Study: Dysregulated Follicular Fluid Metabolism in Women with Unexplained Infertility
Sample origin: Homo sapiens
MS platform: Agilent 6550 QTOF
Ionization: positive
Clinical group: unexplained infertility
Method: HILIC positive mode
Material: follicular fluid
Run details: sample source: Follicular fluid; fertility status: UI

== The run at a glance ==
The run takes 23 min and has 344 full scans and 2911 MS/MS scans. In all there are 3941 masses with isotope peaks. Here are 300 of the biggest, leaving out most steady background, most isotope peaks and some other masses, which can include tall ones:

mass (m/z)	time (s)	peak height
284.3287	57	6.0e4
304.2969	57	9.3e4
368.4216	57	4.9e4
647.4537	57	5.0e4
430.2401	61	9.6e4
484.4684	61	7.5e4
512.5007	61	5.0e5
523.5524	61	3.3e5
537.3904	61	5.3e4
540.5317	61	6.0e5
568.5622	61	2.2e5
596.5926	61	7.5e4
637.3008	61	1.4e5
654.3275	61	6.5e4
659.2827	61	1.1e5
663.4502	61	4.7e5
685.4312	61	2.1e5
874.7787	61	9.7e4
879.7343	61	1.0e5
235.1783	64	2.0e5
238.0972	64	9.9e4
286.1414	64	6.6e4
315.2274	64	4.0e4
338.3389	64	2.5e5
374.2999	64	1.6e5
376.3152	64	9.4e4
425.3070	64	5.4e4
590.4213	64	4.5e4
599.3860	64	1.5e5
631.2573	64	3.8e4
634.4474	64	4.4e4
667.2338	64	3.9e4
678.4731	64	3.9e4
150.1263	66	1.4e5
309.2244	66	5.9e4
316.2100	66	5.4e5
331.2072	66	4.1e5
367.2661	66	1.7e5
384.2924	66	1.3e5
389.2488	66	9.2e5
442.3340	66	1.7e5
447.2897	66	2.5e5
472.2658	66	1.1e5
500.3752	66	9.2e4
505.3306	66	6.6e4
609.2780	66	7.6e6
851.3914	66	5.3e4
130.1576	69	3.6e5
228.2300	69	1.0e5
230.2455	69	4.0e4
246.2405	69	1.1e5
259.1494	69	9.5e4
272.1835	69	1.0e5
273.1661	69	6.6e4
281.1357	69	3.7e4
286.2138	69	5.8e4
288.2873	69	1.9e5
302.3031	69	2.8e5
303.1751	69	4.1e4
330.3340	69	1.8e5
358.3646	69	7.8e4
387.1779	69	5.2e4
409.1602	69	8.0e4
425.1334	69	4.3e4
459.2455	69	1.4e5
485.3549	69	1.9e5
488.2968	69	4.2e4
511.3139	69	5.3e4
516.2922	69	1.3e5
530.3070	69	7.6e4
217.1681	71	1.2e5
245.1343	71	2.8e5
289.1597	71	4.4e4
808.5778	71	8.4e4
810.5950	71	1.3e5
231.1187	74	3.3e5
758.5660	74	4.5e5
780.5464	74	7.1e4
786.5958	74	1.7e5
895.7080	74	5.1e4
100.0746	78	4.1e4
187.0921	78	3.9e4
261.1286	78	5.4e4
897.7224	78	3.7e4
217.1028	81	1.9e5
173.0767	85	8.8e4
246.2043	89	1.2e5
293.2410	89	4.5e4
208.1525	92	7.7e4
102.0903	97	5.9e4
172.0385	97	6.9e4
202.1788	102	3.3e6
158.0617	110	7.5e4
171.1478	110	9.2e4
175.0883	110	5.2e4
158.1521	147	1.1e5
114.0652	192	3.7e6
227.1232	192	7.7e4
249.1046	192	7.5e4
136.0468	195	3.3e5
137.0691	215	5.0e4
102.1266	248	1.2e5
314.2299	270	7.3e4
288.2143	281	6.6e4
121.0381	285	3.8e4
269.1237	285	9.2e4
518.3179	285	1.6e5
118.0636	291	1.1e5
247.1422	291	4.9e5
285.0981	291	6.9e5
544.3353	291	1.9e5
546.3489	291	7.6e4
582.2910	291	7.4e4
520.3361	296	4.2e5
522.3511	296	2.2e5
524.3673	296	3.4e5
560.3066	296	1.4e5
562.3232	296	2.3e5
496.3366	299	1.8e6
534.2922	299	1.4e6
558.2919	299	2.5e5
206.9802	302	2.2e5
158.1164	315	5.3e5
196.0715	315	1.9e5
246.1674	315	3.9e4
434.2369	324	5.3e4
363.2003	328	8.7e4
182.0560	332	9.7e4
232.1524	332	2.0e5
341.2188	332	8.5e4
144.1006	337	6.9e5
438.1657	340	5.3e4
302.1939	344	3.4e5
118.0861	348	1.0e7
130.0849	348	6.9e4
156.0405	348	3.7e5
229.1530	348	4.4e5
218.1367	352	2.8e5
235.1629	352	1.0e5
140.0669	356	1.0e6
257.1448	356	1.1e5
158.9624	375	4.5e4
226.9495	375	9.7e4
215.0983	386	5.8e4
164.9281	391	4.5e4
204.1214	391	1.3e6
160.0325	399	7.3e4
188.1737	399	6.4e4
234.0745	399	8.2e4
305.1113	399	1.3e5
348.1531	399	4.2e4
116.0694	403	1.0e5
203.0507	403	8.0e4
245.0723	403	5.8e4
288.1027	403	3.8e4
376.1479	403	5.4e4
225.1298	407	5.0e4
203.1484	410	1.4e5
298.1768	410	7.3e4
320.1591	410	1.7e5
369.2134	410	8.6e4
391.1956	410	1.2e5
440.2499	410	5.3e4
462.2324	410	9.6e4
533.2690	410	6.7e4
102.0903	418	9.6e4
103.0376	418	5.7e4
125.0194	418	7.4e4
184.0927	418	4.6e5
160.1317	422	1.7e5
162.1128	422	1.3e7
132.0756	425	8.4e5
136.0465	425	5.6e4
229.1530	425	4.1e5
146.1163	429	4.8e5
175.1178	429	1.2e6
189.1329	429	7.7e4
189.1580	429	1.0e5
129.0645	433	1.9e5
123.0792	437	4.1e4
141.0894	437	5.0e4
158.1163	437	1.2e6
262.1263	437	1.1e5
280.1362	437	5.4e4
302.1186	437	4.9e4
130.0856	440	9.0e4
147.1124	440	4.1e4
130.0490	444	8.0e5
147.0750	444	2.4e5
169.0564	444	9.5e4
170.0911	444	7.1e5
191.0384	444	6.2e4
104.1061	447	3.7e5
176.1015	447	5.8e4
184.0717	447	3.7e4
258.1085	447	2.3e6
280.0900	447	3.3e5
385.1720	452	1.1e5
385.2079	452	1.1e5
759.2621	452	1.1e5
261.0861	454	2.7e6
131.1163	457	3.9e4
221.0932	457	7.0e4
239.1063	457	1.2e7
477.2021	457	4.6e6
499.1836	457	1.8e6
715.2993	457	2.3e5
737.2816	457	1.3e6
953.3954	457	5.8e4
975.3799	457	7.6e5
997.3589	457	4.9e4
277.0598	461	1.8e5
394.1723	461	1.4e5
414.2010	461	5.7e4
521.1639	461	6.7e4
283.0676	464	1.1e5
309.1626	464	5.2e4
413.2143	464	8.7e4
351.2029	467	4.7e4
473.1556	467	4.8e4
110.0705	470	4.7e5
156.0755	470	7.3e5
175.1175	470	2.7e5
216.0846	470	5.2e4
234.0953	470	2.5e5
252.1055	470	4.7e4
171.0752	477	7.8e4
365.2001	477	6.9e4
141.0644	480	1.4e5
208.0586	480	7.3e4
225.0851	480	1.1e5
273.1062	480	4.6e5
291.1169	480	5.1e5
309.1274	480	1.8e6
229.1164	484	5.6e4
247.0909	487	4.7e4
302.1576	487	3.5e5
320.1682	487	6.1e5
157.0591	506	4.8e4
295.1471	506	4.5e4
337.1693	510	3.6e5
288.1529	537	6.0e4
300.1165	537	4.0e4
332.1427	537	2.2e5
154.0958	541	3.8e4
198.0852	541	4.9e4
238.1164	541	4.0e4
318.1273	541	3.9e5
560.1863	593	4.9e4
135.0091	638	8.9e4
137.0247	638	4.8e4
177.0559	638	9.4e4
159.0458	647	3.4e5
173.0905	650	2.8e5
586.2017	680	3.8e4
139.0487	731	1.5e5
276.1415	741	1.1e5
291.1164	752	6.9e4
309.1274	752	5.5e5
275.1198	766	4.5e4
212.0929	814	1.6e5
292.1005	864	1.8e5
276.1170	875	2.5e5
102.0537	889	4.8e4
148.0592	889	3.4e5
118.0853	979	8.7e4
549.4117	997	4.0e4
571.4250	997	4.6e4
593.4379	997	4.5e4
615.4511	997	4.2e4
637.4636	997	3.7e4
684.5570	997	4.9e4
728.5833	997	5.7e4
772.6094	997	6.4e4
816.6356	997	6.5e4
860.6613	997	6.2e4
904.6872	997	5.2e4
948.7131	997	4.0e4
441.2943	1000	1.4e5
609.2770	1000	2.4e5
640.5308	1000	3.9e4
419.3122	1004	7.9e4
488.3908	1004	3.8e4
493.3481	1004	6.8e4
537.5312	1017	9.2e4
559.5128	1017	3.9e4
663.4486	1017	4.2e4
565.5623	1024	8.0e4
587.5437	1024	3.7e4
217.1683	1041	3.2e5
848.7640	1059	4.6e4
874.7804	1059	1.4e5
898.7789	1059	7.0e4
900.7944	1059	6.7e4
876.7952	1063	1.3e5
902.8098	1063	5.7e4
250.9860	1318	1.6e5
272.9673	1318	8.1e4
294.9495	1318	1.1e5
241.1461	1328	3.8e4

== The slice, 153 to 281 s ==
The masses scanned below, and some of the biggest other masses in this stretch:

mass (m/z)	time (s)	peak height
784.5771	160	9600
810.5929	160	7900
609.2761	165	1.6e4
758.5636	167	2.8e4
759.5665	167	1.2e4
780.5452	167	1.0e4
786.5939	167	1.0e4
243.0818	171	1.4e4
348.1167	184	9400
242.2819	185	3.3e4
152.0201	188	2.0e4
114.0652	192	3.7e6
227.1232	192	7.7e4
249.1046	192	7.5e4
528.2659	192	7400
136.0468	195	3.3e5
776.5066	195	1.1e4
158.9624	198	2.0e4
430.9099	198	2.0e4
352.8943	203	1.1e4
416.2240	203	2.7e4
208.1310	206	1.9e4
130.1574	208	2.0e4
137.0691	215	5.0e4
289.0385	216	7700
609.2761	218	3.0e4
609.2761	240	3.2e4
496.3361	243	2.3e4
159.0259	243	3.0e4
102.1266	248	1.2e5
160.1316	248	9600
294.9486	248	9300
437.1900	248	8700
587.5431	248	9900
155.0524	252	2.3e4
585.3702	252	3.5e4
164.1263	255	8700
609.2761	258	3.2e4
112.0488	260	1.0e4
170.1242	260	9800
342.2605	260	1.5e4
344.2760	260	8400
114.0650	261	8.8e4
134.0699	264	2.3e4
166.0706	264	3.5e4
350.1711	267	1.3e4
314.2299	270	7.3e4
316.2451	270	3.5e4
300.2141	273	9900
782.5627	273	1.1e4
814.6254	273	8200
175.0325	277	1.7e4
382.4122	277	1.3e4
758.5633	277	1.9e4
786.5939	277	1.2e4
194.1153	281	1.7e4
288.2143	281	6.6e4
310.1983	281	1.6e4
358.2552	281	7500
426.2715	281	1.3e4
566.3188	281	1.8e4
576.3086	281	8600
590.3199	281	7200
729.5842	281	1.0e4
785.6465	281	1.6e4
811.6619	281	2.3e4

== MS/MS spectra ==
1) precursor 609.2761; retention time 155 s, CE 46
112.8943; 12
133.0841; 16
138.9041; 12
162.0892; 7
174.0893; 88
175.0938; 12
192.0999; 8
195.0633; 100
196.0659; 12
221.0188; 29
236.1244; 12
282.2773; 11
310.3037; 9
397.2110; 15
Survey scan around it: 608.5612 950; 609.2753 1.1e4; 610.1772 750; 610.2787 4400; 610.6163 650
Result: [M+H]+ of C33H40N2O9. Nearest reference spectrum Reserpine, [nH]1c2c(c3ccc(OC)cc13)CCN1CC3CC(OC(=O)c4cc(OC)c(OC)c(OC)c4)C(OC)C(C(=O)OC)C3CC21; the fit is partial, so an isomer is as likely. Compound class: Alkaloids and derivatives > Yohimbine alkaloids.
Peak formulas, by exact mass: 174.0893 = C11H12NO+ | 192.0999 = C11H14NO2+ | 195.0633 = C10H11O4+

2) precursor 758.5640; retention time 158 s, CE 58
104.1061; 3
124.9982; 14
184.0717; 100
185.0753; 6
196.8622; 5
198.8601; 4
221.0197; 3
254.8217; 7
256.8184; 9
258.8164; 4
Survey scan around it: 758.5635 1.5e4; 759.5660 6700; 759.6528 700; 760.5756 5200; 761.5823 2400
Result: Fragments are those of a phosphatidylcholine. Mass fits PC 34:2, C42H80NO8P, as [M+H]+.
Peak formulas, by exact mass: 124.9982 = C2H6O4P+ | 184.0717 = C5H15NO4P+

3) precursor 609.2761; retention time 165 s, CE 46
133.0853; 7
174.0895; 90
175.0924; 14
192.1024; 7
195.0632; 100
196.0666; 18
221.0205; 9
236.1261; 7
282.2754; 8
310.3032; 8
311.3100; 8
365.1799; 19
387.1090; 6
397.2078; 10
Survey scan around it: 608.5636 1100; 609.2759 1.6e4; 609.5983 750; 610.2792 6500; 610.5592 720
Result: Tentative: Reserpine (C33H40N2O9, [M+H]+), C1CN2CC3CC(OC(=O)c4cc(OC)c(OC)c(OC)c4)C(OC)C(C(=O)OC)C3CC2c2[nH]c3cc(OC)ccc3c21, or a close isomer. Compound class: Alkaloids and derivatives > Yohimbine alkaloids.
Peak formulas, by exact mass: 174.0895 = C11H12NO+ | 195.0632 = C10H11O4+ | 236.1261 = C13H18NO3+ | 365.1799 = C19H27NO6+• | 397.2078 = C23H29N2O4+

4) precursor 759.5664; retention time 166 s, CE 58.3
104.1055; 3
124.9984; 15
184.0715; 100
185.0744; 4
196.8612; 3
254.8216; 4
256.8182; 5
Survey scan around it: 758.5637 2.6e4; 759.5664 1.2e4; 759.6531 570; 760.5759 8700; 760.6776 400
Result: Likely the lipid PC 34:2 (C42H80NO8P, [M+H]+). The selected precursor is its M+1 isotope peak.

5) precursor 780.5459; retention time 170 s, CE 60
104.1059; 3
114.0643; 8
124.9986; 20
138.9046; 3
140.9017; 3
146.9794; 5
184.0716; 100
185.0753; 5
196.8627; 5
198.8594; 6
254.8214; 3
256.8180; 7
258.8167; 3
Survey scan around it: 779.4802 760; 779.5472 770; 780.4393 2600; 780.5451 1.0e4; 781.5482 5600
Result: Elutes with scan 2, and the two masses fit one molecule, C42H80NO8P, as [M+H]+ there and [M+Na]+ here. So this ion is probably C42H80NNaO8P+.

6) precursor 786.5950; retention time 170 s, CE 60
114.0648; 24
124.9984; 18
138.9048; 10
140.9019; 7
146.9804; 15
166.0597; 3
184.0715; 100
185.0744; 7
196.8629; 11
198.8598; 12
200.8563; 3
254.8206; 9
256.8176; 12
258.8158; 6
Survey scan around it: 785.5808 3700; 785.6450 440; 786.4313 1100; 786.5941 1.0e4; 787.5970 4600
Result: Ion formula C44H85NO8P+; adduct and structure open. Likely class: Glycerophospholipids.
Peak formulas, by exact mass: 124.9984 = C2H6O4P+ | 184.0715 = C5H15NO4P+

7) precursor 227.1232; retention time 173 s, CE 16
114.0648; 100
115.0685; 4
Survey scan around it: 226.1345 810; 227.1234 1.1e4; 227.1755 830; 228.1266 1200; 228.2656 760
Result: Ion formula probably C8H15N6O2+.
Peak formulas, by exact mass: 114.0648 = C4H8N3O+ (C4H7N3O lost)

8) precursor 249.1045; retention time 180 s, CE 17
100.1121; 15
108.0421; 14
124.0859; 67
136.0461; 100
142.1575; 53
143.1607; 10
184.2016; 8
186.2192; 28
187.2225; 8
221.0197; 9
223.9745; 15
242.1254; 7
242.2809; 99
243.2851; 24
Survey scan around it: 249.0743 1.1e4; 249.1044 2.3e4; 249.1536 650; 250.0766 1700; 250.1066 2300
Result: Ion formula probably C8H14N6NaO2+. Much of the strong signal is not assigned to this ion.

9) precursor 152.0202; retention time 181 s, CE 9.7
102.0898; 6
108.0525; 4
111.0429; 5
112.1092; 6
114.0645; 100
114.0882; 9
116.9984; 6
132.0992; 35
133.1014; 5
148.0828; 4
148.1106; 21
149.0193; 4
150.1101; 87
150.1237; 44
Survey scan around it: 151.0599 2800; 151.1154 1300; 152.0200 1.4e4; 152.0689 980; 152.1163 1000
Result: Not annotated.

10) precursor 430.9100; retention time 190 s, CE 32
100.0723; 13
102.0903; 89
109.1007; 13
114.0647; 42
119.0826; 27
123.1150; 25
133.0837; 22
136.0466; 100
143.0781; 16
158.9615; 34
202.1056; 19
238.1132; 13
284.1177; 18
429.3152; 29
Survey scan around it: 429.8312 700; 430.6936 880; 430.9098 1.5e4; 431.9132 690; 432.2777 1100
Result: Fragments with one fitting formula: 123.1150 C9H15+, 114.0647 C4H8N3O+, 109.1007 C8H13+.

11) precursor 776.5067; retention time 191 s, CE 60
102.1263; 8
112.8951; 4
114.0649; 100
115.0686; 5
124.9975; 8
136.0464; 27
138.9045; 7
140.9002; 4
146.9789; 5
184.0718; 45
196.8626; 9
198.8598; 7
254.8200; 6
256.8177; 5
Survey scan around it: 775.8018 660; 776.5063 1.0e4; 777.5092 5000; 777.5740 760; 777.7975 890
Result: Fragments with one fitting formula: 114.0649 C4H8N3O+, 102.1263 C6H16N+.

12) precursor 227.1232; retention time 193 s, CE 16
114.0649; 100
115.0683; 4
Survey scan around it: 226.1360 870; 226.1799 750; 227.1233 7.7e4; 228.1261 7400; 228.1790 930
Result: Ion formula C8H15N6O2+; adduct and structure open.
Peak formulas, by exact mass: 114.0649 = C4H8N3O+ (C4H7N3O lost)

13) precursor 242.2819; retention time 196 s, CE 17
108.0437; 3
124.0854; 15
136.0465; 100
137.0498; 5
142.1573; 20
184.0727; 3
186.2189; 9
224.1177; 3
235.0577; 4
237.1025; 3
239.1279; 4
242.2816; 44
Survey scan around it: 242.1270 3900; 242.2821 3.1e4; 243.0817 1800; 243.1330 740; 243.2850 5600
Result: Ion formula probably C16H36N+. Much of the strong signal is not assigned to this ion.

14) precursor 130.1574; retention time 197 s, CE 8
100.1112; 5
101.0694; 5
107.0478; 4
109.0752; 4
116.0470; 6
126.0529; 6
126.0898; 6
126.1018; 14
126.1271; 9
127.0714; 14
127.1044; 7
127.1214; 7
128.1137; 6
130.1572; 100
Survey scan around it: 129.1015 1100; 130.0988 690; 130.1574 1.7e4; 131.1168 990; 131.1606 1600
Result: Fragments with one fitting formula: 100.1112 C6H14N+.

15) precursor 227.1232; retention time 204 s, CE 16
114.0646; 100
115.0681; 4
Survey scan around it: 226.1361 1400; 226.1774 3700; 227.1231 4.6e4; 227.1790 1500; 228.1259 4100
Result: Ion formula C8H15N6O2+; adduct and structure open.
Peak formulas, by exact mass: 114.0646 = C4H8N3O+ (C4H7N3O lost)

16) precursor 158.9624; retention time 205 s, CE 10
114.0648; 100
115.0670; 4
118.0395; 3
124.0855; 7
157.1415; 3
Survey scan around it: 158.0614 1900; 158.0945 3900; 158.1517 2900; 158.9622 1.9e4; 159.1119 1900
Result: Not annotated.

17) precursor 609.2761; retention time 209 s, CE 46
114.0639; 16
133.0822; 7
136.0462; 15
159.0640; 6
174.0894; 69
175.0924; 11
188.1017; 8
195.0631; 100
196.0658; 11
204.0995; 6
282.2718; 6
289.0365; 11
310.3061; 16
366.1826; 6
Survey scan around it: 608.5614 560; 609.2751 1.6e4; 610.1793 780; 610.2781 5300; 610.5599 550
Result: C33H40N2O9, [M+H]+: Reserpine or an isomer (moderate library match). COC(=O)C1C2CC3c4[nH]c5cc(OC)ccc5c4CCN3CC2CC(OC(=O)c2cc(OC)c(OC)c(OC)c2)C1OC. Belongs to Alkaloids and derivatives / Yohimbine alkaloids.
Peak formulas, by exact mass: 159.0640 = C7H11O4+ | 174.0894 = C11H12NO+ | 195.0631 = C10H11O4+ | 204.0995 = C12H14NO2+ | 366.1826 = C26H24NO+

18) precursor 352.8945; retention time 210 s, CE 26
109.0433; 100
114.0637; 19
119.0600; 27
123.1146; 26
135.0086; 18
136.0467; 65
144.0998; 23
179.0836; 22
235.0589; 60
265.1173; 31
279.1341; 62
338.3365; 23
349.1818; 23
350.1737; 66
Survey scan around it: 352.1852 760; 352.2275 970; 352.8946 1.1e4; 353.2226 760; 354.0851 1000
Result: No annotation.

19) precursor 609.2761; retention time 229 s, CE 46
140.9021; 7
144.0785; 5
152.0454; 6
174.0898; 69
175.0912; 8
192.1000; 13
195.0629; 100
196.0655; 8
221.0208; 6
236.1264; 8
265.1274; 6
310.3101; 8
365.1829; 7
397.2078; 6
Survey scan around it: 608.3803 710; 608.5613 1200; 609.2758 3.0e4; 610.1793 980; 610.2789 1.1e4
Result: Tentative: Reserpine (C33H40N2O9, [M+H]+), COC(=O)C1C2CC3c4[nH]c5cc(OC)ccc5c4CCN3CC2CC(OC(=O)c2cc(OC)c(OC)c(OC)c2)C1OC, or a close isomer. Compound class: Alkaloids and derivatives > Yohimbine alkaloids.
Peak formulas, by exact mass: 174.0898 = C11H12NO+ | 192.1000 = C11H14NO2+ | 195.0629 = C10H11O4+ | 236.1264 = C13H18NO3+ | 365.1829 = C22H25N2O3+ | 397.2078 = C23H29N2O4+

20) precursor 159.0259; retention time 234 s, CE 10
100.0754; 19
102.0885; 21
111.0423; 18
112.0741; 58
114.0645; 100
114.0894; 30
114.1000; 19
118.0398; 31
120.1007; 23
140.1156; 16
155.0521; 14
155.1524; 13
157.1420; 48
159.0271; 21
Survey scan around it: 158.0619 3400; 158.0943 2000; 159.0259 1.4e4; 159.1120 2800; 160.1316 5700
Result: Ion formula probably C5H4N4NaO+. This ion alone may not settle the call. Much of the strong signal is not assigned to this ion.

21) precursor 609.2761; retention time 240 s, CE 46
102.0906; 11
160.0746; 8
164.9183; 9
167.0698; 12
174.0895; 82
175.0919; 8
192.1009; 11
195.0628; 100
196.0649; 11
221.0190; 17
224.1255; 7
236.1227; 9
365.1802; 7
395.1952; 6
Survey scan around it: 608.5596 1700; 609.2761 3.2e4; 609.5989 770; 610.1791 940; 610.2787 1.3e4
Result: Tentative: Reserpine (C33H40N2O9, [M+H]+), COC(=O)C1C2CC3c4[nH]c5cc(OC)ccc5c4CCN3CC2CC(OC(=O)c2cc(OC)c(OC)c(OC)c2)C1OC, or a close isomer. Compound class: Alkaloids and derivatives / Yohimbine alkaloids.
Peak formulas, by exact mass: 160.0746 = C10H10NO+ | 167.0698 = C9H11O3+ | 174.0895 = C11H12NO+ | 192.1009 = C11H14NO2+ | 195.0628 = C10H11O4+ | 224.1255 = C12H18NO3+

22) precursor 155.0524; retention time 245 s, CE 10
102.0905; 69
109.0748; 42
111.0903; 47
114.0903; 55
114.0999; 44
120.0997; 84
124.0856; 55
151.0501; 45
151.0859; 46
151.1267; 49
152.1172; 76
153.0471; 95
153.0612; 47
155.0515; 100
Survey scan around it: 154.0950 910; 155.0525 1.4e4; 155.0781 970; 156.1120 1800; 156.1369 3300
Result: No annotation.

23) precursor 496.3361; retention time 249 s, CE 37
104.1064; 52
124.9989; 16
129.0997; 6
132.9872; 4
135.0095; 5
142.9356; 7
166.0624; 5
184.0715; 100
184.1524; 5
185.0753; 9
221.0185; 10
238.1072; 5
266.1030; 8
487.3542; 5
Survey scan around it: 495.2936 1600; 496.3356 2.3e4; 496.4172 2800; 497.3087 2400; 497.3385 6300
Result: Lipid: LPC 16:0 (C24H50NO7P, [M+H]+).
Peak formulas, by exact mass: 104.1064 = C5H14NO+ | 124.9989 = C2H6O4P+ | 184.0715 = C5H15NO4P+ | 221.0185 = C7H10O6P+

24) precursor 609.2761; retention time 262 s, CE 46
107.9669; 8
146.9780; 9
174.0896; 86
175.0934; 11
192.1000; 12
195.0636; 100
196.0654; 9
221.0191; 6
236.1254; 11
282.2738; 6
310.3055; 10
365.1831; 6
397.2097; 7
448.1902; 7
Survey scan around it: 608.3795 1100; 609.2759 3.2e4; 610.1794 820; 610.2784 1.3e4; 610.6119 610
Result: [M+H]+ of C33H40N2O9. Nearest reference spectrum Reserpine, O(C)c1c(OC)cc(C(=O)OC2CC3CN4CCc5c([nH]c6cc(OC)ccc56)C4CC3C(C(=O)OC)C2OC)cc1OC; the fit is partial, so an isomer is as likely. Compound class: Yohimbine alkaloids.
Peak formulas, by exact mass: 174.0896 = C11H12NO+ | 192.1000 = C11H14NO2+ | 195.0636 = C10H11O4+ | 236.1254 = C13H18NO3+ | 365.1831 = C22H25N2O3+ | 397.2097 = C23H29N2O4+

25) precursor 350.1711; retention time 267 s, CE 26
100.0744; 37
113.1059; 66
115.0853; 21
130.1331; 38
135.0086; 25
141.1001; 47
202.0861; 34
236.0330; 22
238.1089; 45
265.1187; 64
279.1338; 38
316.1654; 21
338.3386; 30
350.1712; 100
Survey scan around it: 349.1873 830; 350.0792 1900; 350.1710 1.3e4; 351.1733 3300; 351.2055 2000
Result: Fragments with one fitting formula: 130.1331 C6H16N3+, 115.0853 C5H11N2O+, 113.1059 C6H13N2+.

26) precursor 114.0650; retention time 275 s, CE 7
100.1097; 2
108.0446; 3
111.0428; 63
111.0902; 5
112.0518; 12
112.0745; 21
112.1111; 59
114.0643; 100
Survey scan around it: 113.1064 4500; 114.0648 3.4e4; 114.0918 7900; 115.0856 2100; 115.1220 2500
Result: Unknown.

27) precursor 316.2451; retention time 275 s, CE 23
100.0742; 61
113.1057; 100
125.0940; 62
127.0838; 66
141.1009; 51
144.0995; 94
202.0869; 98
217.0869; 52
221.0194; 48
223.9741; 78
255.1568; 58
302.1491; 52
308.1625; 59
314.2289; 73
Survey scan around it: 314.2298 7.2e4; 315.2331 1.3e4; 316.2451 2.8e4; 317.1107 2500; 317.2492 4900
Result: Ion formula probably C17H34NO4+. A better scan would help confirm this. Much of the strong signal is not assigned to this ion.

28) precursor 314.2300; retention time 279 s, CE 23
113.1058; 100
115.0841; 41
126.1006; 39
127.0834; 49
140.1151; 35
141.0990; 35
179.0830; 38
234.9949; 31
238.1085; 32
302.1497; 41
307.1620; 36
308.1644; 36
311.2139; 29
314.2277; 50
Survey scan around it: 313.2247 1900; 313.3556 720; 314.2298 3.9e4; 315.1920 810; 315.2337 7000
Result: Fragments with one fitting formula: 126.1006 C6H12N3+, 113.1058 C6H13N2+.

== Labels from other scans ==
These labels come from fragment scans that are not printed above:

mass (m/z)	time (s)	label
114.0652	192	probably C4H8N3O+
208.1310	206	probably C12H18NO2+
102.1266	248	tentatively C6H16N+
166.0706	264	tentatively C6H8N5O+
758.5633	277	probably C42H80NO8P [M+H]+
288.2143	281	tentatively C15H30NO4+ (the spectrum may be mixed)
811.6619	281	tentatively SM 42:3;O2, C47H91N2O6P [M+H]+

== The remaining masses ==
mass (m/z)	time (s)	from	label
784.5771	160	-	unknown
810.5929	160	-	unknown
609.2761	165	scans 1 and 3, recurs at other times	tentatively Reserpine or an isomer, C33H40N2O9 [M+H]+, often an added standard (perhaps background, or a peak's tail)
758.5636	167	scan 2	PC 34:2, C42H80NO8P [M+H]+
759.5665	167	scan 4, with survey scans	probably an isotope peak of 758.5636
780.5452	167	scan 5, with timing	probably [M+Na]+ of the molecule that gives 758.5636 (PC 34:2)
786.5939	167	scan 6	C44H85NO8P+
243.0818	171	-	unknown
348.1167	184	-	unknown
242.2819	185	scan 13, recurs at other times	tentatively C16H36N+ (the spectrum may be mixed) (perhaps background, or a peak's tail)
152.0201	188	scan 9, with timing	probably [M+K]+ of the molecule that gives 114.0652 (C4H7N3O)
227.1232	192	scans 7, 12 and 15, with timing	probably [2M+H]+ of the molecule that gives 114.0652 (C4H7N3O)
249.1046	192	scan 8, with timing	probably [2M+Na]+ of the molecule that gives 114.0652 (C4H7N3O)
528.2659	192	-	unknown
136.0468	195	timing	probably [M+Na]+ of the molecule that gives 114.0652 (C4H7N3O)
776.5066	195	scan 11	unknown
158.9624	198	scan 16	unknown
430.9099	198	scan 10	unknown
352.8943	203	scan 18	unknown
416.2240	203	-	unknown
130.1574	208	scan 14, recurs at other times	unknown (perhaps background, or a peak's tail)
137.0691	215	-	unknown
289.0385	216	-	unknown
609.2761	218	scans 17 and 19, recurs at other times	tentatively Reserpine or an isomer, C33H40N2O9 [M+H]+, often an added standard (perhaps background, or a peak's tail)
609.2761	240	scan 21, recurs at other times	tentatively Reserpine or an isomer, C33H40N2O9 [M+H]+, often an added standard (perhaps background, or a peak's tail)
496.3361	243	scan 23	LPC 16:0, C24H50NO7P [M+H]+
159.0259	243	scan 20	tentatively C5H4N4NaO+ (the spectrum may be mixed)
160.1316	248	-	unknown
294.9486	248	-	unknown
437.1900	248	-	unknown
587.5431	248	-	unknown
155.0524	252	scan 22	unknown
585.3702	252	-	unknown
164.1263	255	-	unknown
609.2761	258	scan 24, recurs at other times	tentatively Reserpine or an isomer, C33H40N2O9 [M+H]+, often an added standard (perhaps background, or a peak's tail)
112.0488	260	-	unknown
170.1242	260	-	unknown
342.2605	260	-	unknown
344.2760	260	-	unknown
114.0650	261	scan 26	unknown
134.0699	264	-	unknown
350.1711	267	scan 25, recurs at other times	unknown (perhaps background, or a peak's tail)
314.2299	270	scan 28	unknown
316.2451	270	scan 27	tentatively C17H34NO4+ (the spectrum may be mixed)
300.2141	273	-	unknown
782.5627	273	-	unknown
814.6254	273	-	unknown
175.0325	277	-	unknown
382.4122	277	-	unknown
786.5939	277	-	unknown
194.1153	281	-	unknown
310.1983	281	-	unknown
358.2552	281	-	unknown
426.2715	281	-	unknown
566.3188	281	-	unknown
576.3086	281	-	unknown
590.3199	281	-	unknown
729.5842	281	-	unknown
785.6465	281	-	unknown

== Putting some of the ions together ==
- At 167 s, 2 masses probably come from one molecule, PC 34:2 (C42H80NO8P): 758.5636 [M+H]+ and 780.5452 [M+Na]+.
- At 192 s, 5 masses probably come from one molecule, C4H7N3O: 114.0652 [M+H]+, 136.0468 [M+Na]+, 152.0201 [M+K]+, 227.1232 [2M+H]+ and 249.1046 [2M+Na]+.